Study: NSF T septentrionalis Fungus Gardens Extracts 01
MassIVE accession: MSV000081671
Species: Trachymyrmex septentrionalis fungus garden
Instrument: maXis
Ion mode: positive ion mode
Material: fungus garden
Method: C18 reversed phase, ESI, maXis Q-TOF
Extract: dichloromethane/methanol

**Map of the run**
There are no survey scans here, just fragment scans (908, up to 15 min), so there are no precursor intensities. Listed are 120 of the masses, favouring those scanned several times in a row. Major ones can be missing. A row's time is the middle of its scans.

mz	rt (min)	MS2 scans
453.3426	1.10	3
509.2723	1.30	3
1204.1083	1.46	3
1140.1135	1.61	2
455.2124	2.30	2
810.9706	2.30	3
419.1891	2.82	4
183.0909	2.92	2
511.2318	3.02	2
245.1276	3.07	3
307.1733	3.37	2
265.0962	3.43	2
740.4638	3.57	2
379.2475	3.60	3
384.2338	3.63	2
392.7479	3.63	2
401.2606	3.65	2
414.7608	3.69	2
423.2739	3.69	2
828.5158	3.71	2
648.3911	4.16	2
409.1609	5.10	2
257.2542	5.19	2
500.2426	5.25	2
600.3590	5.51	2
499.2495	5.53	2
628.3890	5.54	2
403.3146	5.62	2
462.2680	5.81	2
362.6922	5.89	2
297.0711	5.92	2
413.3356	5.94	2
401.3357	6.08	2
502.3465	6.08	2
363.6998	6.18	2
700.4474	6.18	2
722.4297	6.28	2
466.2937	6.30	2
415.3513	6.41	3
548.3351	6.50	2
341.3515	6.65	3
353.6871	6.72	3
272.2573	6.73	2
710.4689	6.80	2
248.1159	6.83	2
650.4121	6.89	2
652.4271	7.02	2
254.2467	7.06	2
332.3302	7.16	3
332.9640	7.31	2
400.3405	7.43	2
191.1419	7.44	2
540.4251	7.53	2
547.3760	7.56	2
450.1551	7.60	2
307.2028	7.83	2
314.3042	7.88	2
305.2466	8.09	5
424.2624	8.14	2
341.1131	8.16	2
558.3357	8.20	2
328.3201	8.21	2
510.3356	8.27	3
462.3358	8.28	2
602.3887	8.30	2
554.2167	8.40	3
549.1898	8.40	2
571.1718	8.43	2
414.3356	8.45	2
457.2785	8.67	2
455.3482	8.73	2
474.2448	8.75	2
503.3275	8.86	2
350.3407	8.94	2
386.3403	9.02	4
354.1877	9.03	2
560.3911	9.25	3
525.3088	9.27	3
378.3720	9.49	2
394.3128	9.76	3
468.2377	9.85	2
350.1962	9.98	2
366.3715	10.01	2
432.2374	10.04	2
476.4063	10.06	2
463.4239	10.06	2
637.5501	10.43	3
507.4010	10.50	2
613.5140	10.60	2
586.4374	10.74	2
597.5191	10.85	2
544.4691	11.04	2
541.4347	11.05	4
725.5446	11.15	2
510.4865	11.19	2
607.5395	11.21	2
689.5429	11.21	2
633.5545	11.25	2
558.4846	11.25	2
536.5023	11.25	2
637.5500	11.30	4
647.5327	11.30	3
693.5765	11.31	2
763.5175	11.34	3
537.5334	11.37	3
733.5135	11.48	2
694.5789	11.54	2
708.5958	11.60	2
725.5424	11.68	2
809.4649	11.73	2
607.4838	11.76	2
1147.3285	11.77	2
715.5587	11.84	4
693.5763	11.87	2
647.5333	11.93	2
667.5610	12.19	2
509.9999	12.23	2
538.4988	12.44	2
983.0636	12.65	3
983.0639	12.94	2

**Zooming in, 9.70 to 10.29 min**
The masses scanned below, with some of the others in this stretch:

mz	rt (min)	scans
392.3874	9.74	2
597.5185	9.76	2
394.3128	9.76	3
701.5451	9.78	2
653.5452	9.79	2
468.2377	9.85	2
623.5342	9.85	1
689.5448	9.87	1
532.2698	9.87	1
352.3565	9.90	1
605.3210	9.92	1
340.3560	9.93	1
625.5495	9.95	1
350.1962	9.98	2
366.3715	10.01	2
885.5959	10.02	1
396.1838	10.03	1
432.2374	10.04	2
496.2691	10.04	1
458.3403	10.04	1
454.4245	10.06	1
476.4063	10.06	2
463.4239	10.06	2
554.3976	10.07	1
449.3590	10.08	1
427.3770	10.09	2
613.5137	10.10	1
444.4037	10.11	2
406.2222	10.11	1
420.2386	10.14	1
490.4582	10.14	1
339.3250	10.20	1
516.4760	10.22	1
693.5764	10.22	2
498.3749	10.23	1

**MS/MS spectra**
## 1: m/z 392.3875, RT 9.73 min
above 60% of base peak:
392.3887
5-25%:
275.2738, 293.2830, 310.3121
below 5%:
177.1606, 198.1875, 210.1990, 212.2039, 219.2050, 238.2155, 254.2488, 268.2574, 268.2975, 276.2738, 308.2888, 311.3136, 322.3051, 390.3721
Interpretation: Best ion formula, uncertain: C26H50NO+. This scan alone may not settle the call.

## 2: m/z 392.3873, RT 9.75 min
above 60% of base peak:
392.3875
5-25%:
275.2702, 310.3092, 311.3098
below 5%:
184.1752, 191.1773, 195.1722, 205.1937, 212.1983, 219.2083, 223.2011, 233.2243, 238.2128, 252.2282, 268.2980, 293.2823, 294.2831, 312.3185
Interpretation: Best ion formula, uncertain: C26H50NO+. This scan alone may not settle the call.

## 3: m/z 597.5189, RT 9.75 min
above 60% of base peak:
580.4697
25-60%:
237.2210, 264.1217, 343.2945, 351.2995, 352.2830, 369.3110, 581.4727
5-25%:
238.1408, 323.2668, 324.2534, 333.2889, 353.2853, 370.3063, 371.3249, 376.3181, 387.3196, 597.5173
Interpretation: C35H69N2O5+; most likely C35H68N2O5 as [M+H]+. No structure assigned. Likely class: Carboxylic acids and derivatives.
Peak formulas, by exact mass:
237.2210 C16H29O+
324.2534 C19H34NO3+
343.2945 C19H39N2O3+
351.2995 C21H39N2O2+
352.2830 C21H38NO3+
369.3110 C21H41N2O3+
371.3249 C21H43N2O3+
387.3196 C21H43N2O4+
597.5173 precursor

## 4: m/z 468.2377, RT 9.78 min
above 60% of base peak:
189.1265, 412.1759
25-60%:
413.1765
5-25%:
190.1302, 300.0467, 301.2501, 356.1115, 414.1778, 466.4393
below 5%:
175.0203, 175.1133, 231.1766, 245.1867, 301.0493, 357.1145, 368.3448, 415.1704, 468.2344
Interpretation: Best ion formula, uncertain: C27H34NO6+. This scan alone may not settle the call.
Peak formulas, by exact mass:
189.1265 C13H17O+
356.1115 C19H18NO6+
412.1759 C23H26NO6+
468.2344 precursor

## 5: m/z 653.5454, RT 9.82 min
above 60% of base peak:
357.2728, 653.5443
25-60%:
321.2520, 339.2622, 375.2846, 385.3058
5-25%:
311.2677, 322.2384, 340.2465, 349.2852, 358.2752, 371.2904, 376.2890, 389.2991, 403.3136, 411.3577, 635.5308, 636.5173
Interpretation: Losses from the precursor: NH3 to 636.5173. Candidate ion formulas, none certain: C38H73N2O6+ 0.84. The first would be C38H72N2O6 as [M+H]+. Assuming C38H73N2O6+: peaks explained: 636.5173 C38H70NO6+, 411.3577 C24H47N2O3+, 389.2991 C20H41N2O5+, 385.3058 C21H41N2O4+, 375.2846 C19H39N2O5+, 371.2904 C20H39N2O4+, 357.2728 C19H37N2O4+, 349.2852 C21H37N2O2+, 340.2465 C19H34NO4+, 339.2622 C19H35N2O3+, 322.2384 C19H32NO3+, 321.2520 C19H33N2O2+, 311.2677 C18H35N2O2+. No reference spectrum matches.

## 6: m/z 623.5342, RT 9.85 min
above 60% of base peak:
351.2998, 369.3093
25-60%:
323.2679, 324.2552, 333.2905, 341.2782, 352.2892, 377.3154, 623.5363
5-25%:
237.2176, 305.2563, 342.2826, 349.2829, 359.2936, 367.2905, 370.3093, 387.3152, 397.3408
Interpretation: C37H71N2O5+; most likely C37H70N2O5 as [M+H]+. No structure assigned.
Peak formulas, by exact mass:
323.2679 C19H35N2O2+
324.2552 C22H32N2+•
333.2905 C21H37N2O+
341.2782 C19H37N2O3+
351.2998 C21H39N2O2+
369.3093 C21H41N2O3+
377.3154 C23H41N2O2+
397.3408 C23H45N2O3+
623.5363 precursor
Ranked candidates for C37H70N2O5 [M+H]+:
0.16 CCCCCCC=CCCCCCCCC(=O)OC(CCCCCCCC)CCCCCCC(=O)NC(CCCN)C(=O)O
0.07 CCCCCCCCC=CCCCCCCCC(=O)OC(CCCCCC)CCCCCCC(=O)NC(CCCN)C(=O)O
0.77 something else

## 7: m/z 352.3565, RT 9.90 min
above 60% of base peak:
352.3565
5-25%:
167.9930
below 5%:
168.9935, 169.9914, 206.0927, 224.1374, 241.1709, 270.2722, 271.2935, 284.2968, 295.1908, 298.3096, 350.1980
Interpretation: Best ion formula, uncertain: C23H46NO+. This scan alone may not settle the call.

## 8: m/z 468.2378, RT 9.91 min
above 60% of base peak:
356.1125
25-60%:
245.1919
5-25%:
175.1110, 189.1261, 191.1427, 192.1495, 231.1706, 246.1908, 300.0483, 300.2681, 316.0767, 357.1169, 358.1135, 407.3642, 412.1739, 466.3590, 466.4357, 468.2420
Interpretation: Best ion formula, uncertain: C27H34NO6+. This scan alone may not settle the call.

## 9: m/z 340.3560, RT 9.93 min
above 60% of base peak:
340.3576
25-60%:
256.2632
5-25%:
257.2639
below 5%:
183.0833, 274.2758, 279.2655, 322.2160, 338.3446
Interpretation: Composition C22H46NO+; not identified further. This scan alone may not settle the call.
Peak formulas, by exact mass:
256.2632 C16H34NO+
340.3576 precursor

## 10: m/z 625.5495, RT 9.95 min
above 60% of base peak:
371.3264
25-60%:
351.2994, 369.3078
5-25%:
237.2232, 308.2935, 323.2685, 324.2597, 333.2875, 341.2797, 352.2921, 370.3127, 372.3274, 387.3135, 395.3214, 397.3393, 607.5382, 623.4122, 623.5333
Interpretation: C37H73N2O5+; most likely C37H72N2O5 as [M+H]+. No structure assigned. Likely class: Carboxylic acids and derivatives.
Peak formulas, by exact mass:
308.2935 C20H38NO+
323.2685 C19H35N2O2+
341.2797 C19H37N2O3+
351.2994 C21H39N2O2+
371.3264 C21H43N2O3+
607.5382 C37H71N2O4+
Ranked candidates for C37H72N2O5 [M+H]+:
0.14 CCCCCCCCCCCCCCCC(=O)OC(CCCCCCCCCCCCC)CC(=O)NC(CCCN)C(=O)O
0.04 CCCCCCCCCCCCCCCC(=O)OC(CCCCCCCC)CCCCCCC(=O)NC(CCCN)C(=O)O
0.82 something else

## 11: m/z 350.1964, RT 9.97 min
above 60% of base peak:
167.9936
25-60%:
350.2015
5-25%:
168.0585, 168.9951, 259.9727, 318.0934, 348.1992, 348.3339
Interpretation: Best ion formula, uncertain: C20H32NS2+. This scan alone may not settle the call.
Peak formulas, by exact mass:
167.9936 C7H6NS2+

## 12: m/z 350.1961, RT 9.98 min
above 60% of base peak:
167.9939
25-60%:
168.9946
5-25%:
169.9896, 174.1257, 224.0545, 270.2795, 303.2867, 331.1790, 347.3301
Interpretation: C20H32NS2+; most likely C20H31NS2 as [M+H]+. No structure assigned. Likely class: Benzothiazoles. This scan alone may not settle the call.
Peak formulas, by exact mass:
167.9939 C7H6NS2+
Ranked candidates for C20H31NS2 [M+H]+:
0.12 CCCCCCCCCCCCCSc1nc2ccccc2s1 (in silico)
0.88 something else

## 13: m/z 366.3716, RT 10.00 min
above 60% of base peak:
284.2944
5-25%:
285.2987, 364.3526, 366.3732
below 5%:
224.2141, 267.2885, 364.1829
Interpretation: [M+H]+ of C24H47NO; a weak lead is N-cyclohexyloctadecanamide, CCCCCCCCCCCCCCCCCC(=O)NC1CCCCC1 or something close to it.
Peak formulas, by exact mass:
284.2944 C18H38NO+
366.3732 precursor

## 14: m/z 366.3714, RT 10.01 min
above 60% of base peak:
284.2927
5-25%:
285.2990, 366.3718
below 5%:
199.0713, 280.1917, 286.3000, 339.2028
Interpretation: Composition C24H48NO+; not identified further. This scan alone may not settle the call.

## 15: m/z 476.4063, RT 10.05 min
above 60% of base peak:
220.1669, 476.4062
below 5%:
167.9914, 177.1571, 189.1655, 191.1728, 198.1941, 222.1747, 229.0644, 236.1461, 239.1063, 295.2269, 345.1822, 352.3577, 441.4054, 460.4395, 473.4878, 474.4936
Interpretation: C28H55NNaO3+; most likely C28H55NO3 as [M+Na]+. No structure assigned. Another ion of the same compound would help confirm this.
Peak formulas, by exact mass:
220.1669 C12H23NNaO+
295.2269 C18H31O3+
352.3577 C23H46NO+
476.4062 precursor

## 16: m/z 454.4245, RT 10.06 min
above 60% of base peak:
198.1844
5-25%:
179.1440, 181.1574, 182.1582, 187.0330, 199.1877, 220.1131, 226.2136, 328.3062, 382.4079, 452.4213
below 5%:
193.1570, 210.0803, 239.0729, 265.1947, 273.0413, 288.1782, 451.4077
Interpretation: Appears at about the same time as scan 15, and together they fit one molecule, C28H55NO3, as [M+Na]+ there and [M+H]+ here. The ion is then C28H56NO3+.
Peak formulas, by exact mass:
198.1844 C12H24NO+
Ranked candidates for C28H55NO3 [M+H]+:
0.38 12-(hexadecanoylamino)dodecanoic acid, CCCCCCCCCCCCCCCC(=O)NCCCCCCCCCCCC(=O)O
0.62 something else

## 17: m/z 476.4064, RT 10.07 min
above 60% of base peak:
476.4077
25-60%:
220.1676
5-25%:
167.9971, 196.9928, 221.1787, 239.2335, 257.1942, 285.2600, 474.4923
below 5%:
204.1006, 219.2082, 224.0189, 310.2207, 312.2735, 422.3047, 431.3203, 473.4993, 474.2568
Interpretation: Best ion formula, uncertain: C28H55NNaO3+. Another ion of the same compound would help confirm this.

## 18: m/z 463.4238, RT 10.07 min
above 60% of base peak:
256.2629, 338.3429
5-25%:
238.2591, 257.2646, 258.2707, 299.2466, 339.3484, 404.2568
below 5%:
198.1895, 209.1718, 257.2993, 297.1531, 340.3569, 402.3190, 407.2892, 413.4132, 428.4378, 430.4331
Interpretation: Candidate ion formulas, none certain: C29H55N2O2+ 0.19. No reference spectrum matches.

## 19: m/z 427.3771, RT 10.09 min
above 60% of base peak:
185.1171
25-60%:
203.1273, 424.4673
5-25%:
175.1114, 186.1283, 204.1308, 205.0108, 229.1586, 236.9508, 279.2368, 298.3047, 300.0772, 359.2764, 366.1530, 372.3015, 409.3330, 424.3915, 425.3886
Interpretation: C26H51O4+; most likely C26H50O4 as [M+H]+. No structure assigned. Likely class: Fatty Acyls.
Peak formulas, by exact mass:
175.1114 C12H15O+
185.1171 C10H17O3+
203.1273 C10H19O4+
Ranked candidates for C26H50O4 [M+H]+:
0.39 Dioctyl sebacate, CCCCCCCCOC(=O)CCCCCCCCC(=O)OCCCCCCCC
0.07 bis (2ethylhexyl) sebacate, CCCCC(CC)COC(=O)CCCCCCCCC(=O)OCC(CC)CCCC
0.54 something else

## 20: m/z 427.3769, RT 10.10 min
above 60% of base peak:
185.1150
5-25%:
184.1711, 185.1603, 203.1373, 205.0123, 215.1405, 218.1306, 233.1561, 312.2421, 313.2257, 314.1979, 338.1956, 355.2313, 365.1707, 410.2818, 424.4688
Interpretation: Composition C26H51O4+; not identified further. This scan alone may not settle the call. Much of the strong signal is not assigned to this ion.

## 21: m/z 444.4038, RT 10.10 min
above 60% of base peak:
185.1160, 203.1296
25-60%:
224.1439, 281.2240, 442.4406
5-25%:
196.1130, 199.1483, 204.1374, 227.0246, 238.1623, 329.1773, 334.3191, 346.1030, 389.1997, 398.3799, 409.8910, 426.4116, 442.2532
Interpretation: Best ion formula, uncertain: C26H54NO4+.

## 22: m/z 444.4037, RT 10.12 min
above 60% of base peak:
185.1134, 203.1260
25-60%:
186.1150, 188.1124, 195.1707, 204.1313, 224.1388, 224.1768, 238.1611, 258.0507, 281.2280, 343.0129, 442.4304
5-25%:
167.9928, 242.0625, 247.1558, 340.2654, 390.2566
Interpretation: Best ion formula, uncertain: C26H54NO4+.

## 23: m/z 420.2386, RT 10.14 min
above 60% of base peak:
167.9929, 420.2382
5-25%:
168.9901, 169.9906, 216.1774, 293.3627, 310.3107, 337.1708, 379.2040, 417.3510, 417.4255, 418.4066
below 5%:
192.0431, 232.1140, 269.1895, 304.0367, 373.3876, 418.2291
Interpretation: Best ion formula, uncertain: C23H34NO6+. This scan alone may not settle the call.
Peak formulas, by exact mass:
269.1895 C19H25O+
420.2382 precursor

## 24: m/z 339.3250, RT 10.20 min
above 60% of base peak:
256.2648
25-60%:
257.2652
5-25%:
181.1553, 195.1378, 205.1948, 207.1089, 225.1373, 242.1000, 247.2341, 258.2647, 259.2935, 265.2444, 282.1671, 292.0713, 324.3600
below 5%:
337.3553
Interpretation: Best ion formula, uncertain: C22H43O2+. This scan alone may not settle the call. Much of the strong signal is not assigned to this ion.

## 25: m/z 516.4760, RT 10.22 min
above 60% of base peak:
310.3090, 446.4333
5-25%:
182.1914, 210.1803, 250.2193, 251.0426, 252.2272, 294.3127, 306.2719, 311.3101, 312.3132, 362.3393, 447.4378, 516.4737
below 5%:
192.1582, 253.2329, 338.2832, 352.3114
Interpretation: Best ion formula, uncertain: C34H62NO2+. This scan alone may not settle the call.
Peak formulas, by exact mass:
310.3090 C20H40NO+
446.4333 C30H56NO+
516.4737 precursor

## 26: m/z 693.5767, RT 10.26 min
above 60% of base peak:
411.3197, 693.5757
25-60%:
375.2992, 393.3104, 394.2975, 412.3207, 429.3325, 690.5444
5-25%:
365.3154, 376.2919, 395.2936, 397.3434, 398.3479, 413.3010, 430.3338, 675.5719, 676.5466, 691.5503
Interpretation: Best ion formula, uncertain: C41H77N2O6+. Another ion of the same compound would help confirm this.
Peak formulas, by exact mass:
365.3154 C22H41N2O2+
375.2992 C23H39N2O2+
393.3104 C23H41N2O3+
397.3434 C23H45N2O3+
411.3197 C23H43N2O4+
413.3010 C22H41N2O5+
429.3325 C23H45N2O5+
693.5757 precursor

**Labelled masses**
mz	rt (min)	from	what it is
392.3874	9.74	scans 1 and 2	tentatively C26H50NO+
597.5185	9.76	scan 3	probably C35H68N2O5 [M+H]+
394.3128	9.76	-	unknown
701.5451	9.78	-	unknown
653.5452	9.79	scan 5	unknown
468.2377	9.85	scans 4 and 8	tentatively C27H34NO6+
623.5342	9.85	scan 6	probably C37H70N2O5 [M+H]+
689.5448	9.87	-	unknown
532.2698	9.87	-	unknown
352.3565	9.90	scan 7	tentatively C23H46NO+
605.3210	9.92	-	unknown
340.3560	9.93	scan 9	probably C22H46NO+
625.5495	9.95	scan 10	probably C37H72N2O5 [M+H]+
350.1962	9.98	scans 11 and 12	probably C20H31NS2 [M+H]+
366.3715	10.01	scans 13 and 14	tentatively N-cyclohexyloctadecanamide or an isomer, C24H47NO [M+H]+, usually a lab contaminant
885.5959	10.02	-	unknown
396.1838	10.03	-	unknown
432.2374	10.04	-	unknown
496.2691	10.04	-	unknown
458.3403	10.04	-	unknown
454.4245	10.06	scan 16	probably C28H55NO3 [M+H]+
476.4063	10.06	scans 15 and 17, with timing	probably [M+Na]+ of the molecule that gives 454.4245 (C28H55NO3)
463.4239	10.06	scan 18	unknown
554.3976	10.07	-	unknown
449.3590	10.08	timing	probably [M+Na]+ of the molecule that gives 427.3770 (C26H50O4)
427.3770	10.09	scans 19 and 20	probably C26H50O4 [M+H]+
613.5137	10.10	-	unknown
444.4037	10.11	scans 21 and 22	tentatively C26H54NO4+
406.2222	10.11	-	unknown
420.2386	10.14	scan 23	tentatively C23H34NO6+
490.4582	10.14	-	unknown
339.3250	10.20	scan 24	tentatively C22H43O2+ (the spectrum may be mixed)
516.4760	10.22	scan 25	tentatively C34H62NO2+
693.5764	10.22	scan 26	tentatively C41H77N2O6+
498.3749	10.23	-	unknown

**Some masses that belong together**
- At 10.06 min, 2 masses probably come from one molecule, C28H55NO3: 454.4245 [M+H]+ and 476.4063 [M+Na]+.
- At 10.09 min, 2 masses probably come from one molecule, C26H50O4: 427.3770 [M+H]+ and 449.3590 [M+Na]+.